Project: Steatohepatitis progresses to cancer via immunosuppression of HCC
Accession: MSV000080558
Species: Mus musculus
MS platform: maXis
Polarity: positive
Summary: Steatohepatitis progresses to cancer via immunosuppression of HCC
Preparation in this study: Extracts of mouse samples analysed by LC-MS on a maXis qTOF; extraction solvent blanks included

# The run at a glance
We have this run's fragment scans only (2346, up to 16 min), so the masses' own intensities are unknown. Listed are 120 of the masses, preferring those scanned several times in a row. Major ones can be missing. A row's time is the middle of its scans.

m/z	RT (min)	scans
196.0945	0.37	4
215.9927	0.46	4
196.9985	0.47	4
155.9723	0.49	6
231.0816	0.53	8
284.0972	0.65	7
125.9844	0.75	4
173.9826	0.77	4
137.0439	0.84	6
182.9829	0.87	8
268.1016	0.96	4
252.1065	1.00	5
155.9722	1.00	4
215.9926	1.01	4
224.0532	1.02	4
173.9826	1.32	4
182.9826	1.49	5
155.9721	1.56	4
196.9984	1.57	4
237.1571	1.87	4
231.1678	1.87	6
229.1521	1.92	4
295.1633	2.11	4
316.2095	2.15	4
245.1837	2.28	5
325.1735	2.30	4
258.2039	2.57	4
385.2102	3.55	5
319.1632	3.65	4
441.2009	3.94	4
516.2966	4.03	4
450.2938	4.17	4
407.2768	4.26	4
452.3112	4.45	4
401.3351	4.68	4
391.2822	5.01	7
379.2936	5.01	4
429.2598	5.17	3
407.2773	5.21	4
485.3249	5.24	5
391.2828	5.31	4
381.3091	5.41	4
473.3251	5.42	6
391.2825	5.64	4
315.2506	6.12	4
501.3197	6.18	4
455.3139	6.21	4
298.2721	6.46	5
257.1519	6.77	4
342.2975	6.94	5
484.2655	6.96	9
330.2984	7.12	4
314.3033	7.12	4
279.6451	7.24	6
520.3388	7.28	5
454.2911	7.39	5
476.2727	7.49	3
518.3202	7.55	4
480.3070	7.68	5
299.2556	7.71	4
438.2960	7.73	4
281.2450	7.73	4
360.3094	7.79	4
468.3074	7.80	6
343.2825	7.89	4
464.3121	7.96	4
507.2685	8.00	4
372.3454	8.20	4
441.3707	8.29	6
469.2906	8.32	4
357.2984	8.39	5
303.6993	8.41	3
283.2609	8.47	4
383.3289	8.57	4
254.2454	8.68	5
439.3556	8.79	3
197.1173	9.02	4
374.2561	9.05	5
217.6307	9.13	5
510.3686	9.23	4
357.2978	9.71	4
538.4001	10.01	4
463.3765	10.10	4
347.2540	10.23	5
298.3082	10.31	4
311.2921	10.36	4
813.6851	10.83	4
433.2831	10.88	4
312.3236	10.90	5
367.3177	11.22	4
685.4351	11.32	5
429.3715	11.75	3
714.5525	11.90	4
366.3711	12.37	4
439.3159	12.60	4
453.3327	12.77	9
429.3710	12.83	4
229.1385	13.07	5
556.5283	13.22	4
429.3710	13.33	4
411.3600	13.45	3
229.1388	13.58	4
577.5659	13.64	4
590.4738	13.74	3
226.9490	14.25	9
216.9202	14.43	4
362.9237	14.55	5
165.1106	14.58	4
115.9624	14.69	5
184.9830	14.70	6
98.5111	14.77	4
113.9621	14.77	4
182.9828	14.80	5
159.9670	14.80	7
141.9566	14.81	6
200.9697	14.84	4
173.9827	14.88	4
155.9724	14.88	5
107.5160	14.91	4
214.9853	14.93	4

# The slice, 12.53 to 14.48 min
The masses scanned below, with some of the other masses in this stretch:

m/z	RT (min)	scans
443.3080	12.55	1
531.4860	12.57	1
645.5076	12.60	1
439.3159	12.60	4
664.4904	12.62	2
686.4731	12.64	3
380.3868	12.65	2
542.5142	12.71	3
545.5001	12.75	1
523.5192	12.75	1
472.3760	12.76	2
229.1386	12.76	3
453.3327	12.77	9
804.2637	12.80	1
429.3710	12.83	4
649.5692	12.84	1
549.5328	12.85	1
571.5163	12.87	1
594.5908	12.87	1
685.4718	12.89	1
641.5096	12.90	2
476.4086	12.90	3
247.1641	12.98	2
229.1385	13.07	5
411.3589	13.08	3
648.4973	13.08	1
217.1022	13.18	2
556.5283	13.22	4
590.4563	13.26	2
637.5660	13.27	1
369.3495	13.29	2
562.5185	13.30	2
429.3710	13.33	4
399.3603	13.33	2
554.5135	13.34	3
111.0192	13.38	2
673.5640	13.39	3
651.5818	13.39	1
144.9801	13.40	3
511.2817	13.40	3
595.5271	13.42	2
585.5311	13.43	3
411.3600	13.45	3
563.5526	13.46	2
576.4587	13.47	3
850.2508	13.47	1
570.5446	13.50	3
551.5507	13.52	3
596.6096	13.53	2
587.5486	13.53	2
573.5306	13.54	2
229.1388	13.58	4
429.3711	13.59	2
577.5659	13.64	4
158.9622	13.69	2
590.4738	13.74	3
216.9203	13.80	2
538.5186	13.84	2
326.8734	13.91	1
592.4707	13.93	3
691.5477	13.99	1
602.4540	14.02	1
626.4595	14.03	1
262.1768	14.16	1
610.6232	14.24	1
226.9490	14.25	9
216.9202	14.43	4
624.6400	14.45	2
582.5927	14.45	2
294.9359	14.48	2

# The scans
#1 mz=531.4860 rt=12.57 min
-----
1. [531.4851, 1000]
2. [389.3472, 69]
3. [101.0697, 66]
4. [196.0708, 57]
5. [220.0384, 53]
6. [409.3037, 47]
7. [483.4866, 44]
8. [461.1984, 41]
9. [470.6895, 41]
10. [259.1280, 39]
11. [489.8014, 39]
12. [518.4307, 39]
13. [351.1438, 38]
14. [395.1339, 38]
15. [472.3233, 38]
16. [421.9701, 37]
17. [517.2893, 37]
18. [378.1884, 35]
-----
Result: Best ion formula, uncertain: C34H63N2O2+.

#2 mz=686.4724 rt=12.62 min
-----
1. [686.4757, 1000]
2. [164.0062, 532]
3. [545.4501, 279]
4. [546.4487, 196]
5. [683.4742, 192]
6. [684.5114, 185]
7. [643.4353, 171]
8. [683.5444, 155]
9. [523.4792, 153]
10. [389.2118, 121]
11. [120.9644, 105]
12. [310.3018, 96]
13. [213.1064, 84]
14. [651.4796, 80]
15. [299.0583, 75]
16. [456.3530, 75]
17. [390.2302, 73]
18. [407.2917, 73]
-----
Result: Lipid: PE 32:3 (C37H68NO8P, [M+H]+).

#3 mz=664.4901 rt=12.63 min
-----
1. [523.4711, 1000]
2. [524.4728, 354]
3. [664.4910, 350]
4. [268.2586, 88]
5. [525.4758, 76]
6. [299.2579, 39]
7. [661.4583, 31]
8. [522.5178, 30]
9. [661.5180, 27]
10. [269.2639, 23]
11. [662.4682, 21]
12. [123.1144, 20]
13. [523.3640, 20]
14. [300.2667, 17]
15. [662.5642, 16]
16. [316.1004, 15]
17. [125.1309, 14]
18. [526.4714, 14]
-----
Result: PE 30:0, C35H70NO8P, [M+H]+; phosphatidylethanolamine by its class-specific fragments.

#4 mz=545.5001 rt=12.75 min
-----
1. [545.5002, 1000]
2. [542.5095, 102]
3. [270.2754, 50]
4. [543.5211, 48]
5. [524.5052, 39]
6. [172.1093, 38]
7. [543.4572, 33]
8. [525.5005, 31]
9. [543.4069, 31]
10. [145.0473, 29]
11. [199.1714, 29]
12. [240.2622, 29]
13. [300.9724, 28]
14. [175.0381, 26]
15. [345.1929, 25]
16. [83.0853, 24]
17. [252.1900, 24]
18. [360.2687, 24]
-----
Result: Fragments with one fitting formula: 83.0853 C6H11+. No formula scored well. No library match.

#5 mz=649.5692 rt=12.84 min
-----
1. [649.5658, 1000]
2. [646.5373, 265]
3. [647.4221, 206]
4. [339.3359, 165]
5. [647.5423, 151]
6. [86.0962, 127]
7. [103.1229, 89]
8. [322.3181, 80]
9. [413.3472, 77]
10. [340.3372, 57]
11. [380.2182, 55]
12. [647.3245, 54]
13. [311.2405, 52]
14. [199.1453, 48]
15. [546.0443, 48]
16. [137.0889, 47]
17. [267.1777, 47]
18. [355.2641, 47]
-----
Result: Fragments with one fitting formula: 103.1229 C5H15N2+, 86.0962 C5H12N+. Often a marker: 86.0962 (leucine or isoleucine immonium); isomers are possible. No formula scored well. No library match.

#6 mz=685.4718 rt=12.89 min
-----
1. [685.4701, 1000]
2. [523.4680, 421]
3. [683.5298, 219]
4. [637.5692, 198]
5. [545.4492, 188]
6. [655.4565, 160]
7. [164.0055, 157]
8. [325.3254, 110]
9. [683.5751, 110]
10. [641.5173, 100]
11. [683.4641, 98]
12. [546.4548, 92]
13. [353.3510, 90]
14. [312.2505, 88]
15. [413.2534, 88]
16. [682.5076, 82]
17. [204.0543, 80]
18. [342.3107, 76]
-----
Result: Neutral losses: CH2O to 655.4565. Best ion formula, uncertain: C36H71NaO8P+. This ion alone may not settle the call.

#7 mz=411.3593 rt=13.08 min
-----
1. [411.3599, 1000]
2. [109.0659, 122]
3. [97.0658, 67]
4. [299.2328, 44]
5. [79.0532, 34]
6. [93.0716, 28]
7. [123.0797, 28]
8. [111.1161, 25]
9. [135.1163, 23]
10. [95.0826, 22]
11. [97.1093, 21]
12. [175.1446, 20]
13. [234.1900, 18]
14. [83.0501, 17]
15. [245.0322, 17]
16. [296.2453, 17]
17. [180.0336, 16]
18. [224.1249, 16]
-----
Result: Best ion formula, uncertain: C29H47O+. This scan alone may not settle the call.

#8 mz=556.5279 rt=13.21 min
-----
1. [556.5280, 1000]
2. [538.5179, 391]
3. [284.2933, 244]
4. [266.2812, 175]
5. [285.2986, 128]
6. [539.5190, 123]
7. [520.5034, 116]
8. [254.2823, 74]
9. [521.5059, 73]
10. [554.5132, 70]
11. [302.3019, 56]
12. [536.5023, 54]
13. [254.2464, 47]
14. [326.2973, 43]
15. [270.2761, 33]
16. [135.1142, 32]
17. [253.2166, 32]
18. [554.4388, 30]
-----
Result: Neutral losses: 2 H2O to 520.5034. The ion is C34H70NO4+. Estimated probability 1.00. Class: Sphingolipids.

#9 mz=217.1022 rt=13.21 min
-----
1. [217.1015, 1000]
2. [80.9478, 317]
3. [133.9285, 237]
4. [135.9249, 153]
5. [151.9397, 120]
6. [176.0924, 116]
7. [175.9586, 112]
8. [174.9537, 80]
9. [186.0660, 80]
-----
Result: Reads as inorganic or metal-containing ion. This scan alone may not settle the call. Estimated probability 0.65.

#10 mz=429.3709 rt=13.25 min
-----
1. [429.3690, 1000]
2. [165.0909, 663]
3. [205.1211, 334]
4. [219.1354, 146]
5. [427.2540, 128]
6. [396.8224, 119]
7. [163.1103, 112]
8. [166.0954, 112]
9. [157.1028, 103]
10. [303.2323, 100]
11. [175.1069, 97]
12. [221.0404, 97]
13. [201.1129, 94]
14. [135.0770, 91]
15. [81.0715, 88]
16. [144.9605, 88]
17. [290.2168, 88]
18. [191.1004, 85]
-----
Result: The ion is C29H49O2+.

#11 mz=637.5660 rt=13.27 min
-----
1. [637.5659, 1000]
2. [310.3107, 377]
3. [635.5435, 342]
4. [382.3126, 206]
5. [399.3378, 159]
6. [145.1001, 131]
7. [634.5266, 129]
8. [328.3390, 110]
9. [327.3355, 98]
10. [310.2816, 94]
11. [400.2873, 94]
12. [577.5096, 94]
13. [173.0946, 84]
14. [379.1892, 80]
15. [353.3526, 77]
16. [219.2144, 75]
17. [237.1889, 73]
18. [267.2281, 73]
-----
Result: Fragments with one fitting formula: 145.1001 C11H13+. No formula scored well. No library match.

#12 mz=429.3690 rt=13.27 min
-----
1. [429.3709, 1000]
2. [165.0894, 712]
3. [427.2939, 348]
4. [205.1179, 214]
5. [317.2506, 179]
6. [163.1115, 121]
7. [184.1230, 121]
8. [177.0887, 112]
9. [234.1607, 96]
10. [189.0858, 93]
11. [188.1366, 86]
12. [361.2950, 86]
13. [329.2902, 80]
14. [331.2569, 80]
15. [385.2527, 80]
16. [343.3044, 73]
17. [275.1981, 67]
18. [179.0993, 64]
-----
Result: Best ion formula, uncertain: C29H49O2+.

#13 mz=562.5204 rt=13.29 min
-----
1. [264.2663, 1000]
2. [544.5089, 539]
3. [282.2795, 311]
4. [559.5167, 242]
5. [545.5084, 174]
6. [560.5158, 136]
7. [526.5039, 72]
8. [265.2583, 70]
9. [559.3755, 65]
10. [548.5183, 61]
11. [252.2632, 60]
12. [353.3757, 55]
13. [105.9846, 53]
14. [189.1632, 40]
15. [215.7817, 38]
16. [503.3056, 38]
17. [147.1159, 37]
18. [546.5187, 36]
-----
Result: Neutral losses: H2O to 544.5089. The ion is C36H68NO3+. This scan alone may not settle the call.

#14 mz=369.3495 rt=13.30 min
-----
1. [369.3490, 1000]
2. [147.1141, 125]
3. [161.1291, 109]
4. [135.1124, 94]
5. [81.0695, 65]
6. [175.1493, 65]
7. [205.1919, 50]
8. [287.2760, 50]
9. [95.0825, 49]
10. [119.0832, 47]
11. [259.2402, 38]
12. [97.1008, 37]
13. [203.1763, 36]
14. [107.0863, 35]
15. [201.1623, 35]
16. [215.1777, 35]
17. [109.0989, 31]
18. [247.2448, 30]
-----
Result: [M+H-H2O]+ of C27H46O; best candidate, uncertain: Cholesterol, CC(C)CCCC(C)C1CCC2C3CC=C4CC(O)CCC4(C)C3CCC12C.

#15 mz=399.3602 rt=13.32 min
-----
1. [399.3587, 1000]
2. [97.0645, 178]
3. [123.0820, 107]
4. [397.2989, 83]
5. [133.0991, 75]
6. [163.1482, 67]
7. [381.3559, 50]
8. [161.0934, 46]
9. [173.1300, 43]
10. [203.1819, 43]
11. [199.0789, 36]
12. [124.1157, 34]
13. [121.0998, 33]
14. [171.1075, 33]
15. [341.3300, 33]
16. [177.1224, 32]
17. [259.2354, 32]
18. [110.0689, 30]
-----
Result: Best ion formula, uncertain: C28H47O+.

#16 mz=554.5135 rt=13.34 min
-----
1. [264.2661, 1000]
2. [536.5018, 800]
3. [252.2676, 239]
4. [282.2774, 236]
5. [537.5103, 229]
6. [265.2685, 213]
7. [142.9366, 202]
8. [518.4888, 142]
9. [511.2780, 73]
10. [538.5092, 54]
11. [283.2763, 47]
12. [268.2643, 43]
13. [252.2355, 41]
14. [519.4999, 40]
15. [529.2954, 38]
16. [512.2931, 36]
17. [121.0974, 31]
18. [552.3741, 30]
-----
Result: Neutral losses: H2O to 536.5018, 2 H2O to 518.4888. Likely formula C34H67NO4 ([M+H]+, ion C34H68NO4+). This scan alone may not settle the call. Estimated probability 0.89.

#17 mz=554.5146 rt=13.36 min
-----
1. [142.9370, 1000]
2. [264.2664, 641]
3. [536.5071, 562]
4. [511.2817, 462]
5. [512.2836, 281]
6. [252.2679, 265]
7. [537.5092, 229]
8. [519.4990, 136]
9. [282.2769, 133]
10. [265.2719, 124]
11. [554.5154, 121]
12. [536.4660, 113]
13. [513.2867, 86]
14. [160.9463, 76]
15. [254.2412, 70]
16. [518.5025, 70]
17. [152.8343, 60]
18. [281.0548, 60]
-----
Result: Best ion formula, uncertain: C34H68NO4+.

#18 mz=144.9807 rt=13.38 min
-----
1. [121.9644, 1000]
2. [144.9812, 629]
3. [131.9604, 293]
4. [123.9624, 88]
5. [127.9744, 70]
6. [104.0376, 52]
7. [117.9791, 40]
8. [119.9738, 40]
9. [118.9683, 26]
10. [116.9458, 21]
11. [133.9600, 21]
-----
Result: Reads as inorganic or metal-containing ion. Estimated probability 0.80.

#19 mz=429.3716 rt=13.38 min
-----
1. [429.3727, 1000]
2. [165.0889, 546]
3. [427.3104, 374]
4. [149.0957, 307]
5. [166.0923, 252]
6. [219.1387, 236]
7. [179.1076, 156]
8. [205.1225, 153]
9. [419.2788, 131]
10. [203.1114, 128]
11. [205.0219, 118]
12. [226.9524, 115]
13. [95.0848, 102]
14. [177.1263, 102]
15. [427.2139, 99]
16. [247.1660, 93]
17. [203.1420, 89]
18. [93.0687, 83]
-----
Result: Fragments with one fitting formula: 95.0848 C7H11+, 93.0687 C7H9+. No formula scored well. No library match.

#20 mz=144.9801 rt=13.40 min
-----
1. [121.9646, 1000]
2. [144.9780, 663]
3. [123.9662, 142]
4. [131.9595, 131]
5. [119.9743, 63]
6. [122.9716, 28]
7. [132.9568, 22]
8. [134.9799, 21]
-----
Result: Reads as inorganic or metal-containing ion. Estimated probability 0.80.

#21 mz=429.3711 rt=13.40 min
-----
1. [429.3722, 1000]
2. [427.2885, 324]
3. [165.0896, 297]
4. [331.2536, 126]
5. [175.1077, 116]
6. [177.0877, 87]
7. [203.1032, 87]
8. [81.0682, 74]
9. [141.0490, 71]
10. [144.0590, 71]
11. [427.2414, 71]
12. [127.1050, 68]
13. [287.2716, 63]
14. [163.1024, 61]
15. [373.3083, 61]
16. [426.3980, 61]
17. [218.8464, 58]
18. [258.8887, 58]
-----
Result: Neutral losses: C4H8 to 373.3083. No formula scored well. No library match.

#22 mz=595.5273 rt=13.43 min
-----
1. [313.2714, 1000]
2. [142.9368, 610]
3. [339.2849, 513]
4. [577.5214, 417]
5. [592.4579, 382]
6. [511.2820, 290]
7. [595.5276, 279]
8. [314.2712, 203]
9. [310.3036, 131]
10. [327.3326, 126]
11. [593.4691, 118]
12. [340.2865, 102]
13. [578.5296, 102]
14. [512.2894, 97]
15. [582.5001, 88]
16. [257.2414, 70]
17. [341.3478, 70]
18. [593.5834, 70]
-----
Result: Likely formula C37H70O5 ([M+H]+, ion C37H71O5+).

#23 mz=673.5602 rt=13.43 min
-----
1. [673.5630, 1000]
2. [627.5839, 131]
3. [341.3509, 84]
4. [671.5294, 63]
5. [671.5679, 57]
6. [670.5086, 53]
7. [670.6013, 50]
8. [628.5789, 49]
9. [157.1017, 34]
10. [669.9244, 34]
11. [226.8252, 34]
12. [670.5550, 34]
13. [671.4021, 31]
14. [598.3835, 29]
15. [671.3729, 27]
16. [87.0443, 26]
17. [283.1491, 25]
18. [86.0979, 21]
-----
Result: Fragments with one fitting formula: 87.0443 C4H7O2+. No formula scored well. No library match.

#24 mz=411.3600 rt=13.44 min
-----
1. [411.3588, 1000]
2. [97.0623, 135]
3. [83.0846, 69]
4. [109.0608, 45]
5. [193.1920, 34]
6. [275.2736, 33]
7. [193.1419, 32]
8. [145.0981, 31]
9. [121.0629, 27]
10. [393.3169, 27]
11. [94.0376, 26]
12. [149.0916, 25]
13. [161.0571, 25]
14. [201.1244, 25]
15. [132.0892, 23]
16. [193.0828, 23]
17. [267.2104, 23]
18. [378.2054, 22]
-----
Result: Best ion formula, uncertain: C29H47O+.

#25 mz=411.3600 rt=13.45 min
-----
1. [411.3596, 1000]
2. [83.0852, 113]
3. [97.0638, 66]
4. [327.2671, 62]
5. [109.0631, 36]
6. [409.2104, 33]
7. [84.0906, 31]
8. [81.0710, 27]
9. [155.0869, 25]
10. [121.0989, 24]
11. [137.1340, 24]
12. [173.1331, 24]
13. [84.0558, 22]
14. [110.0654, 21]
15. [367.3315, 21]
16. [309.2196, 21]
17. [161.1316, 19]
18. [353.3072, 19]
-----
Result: Best ion formula, uncertain: C29H47O+.

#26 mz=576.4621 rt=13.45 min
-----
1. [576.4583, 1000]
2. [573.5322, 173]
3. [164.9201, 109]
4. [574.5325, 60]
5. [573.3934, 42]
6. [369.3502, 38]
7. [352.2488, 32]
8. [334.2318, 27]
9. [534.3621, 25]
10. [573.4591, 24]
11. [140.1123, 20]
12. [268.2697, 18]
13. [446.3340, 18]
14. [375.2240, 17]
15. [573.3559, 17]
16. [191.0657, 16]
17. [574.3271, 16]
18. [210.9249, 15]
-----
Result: Best ion formula, uncertain: C33H63NNaO5+. This ion alone may not settle the call.

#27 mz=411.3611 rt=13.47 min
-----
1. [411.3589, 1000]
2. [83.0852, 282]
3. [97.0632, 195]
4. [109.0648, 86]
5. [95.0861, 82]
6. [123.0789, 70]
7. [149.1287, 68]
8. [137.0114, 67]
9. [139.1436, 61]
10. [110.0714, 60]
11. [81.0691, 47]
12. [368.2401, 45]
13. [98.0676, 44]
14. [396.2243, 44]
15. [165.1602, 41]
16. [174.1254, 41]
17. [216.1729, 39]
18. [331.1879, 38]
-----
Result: Best ion formula, uncertain: C29H47O+.

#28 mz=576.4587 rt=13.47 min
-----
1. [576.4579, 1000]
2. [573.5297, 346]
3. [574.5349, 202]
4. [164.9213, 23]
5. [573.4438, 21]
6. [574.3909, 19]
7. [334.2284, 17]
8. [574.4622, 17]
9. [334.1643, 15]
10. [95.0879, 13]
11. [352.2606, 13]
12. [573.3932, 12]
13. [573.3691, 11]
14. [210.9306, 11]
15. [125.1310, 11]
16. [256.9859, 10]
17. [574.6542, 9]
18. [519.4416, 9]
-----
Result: Best ion formula, uncertain: C33H63NNaO5+.

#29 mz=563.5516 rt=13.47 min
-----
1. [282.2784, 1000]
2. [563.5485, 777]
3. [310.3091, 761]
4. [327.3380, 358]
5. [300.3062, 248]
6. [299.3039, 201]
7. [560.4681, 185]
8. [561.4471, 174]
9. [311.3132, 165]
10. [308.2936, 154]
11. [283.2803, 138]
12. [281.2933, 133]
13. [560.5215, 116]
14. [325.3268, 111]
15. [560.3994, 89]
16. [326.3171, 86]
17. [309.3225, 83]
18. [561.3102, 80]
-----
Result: Best ion formula, uncertain: C36H71N2O2+.

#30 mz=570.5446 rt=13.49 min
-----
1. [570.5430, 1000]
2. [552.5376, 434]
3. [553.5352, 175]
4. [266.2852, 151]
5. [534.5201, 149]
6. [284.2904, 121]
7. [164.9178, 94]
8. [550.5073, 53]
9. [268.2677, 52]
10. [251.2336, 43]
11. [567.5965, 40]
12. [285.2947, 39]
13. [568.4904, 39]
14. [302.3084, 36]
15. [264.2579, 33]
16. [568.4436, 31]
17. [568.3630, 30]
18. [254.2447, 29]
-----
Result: Neutral losses: 2 H2O to 534.5201. The ion is C35H72NO4+.

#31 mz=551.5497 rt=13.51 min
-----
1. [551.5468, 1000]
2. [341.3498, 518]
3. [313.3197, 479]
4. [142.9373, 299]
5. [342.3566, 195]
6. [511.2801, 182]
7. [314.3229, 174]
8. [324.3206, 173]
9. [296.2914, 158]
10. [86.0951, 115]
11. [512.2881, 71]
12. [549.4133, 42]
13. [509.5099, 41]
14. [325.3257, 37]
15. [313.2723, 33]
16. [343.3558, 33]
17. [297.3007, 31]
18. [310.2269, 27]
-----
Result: Likely formula C35H70N2O2 ([M+H]+, ion C35H71N2O2+). Estimated probability 0.90. Class: Fatty Acyls.
Structure candidates for C35H70N2O2 [M+H]+, most likely first: CCCCCCCCCCCCCCCC(=O)NCCCCCNC(=O)CCCCCCCCCCCCC (in silico) 0.18; something else 0.82

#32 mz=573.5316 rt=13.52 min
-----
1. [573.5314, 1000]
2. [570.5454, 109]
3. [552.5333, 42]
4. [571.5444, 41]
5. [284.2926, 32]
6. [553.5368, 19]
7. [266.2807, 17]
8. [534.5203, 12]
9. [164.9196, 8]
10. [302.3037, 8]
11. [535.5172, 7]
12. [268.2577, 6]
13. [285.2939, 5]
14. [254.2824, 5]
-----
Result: Comes out with scan 31, and together they fit one molecule, C35H70N2O2, as [M+H]+ there and [M+Na]+ here. That would make the ion C35H70N2NaO2+.

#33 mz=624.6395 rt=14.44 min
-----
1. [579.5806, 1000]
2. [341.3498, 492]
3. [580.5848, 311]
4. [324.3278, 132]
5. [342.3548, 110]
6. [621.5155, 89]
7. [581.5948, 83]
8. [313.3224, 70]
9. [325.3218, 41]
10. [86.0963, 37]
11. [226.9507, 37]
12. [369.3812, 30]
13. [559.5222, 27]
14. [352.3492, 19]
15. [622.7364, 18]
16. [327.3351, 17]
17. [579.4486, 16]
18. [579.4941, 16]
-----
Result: Reads as inorganic or metal-containing ion. Estimated probability 0.80.

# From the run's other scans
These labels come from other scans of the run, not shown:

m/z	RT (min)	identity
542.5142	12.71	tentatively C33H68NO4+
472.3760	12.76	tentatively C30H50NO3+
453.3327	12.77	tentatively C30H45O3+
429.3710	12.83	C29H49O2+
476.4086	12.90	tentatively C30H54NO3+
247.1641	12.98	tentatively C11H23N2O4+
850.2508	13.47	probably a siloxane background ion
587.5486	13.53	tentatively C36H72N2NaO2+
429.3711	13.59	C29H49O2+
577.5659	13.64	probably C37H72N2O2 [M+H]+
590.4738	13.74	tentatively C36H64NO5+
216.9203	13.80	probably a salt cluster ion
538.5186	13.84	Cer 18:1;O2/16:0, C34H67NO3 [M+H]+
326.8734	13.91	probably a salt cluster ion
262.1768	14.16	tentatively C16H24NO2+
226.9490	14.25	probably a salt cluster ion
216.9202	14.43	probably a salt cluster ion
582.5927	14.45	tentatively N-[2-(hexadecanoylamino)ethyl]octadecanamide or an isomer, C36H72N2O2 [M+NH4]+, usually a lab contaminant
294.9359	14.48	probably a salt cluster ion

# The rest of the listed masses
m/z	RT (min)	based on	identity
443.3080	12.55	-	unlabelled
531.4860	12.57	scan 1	tentatively C34H63N2O2+
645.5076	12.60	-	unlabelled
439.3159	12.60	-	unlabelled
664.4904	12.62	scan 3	PE 30:0, C35H70NO8P [M+H]+
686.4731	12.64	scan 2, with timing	PE 32:3, C37H68NO8P [M+H]+, though it may just be [M+Na]+ of the molecule that gives 664.4904 (PE 30:0)
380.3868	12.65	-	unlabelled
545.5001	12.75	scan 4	unlabelled
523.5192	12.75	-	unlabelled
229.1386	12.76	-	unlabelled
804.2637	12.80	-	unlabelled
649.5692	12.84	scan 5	unlabelled
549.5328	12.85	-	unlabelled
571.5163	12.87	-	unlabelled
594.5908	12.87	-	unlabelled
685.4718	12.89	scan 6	tentatively C36H71NaO8P+
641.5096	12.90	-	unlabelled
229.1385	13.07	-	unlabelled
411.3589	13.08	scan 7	tentatively C29H47O+
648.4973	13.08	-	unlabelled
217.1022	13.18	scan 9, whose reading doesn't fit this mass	unlabelled
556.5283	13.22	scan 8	C34H70NO4+
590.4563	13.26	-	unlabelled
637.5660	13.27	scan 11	unlabelled
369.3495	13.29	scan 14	tentatively Cholesterol, C27H46O [M+H-H2O]+
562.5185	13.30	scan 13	probably C36H68NO3+
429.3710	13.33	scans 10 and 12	probably C29H49O2+
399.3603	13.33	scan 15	tentatively C28H47O+
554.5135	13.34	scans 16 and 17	probably C34H67NO4 [M+H]+
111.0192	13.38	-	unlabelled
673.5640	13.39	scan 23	unlabelled
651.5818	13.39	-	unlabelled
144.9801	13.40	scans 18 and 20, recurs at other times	probably an inorganic or metal-containing ion (perhaps background, or a peak's tail)
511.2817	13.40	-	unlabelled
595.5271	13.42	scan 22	probably C37H70O5 [M+H]+
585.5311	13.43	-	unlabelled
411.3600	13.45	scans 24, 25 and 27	tentatively C29H47O+
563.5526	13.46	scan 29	tentatively C36H71N2O2+
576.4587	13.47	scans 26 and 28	tentatively C33H63NNaO5+
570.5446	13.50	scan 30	probably C35H72NO4+
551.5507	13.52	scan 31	probably C35H70N2O2 [M+H]+
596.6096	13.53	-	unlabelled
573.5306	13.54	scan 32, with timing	probably [M+Na]+ of the molecule that gives 551.5507 (C35H70N2O2)
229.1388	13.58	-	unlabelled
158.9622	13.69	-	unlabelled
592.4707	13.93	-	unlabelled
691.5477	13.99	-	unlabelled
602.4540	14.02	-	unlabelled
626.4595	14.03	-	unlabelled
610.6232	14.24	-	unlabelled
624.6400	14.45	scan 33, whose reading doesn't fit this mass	unlabelled

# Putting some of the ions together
- At 13.52 min, 2 masses probably come from one molecule, C35H70N2O2: 551.5507 [M+H]+ and 573.5306 [M+Na]+.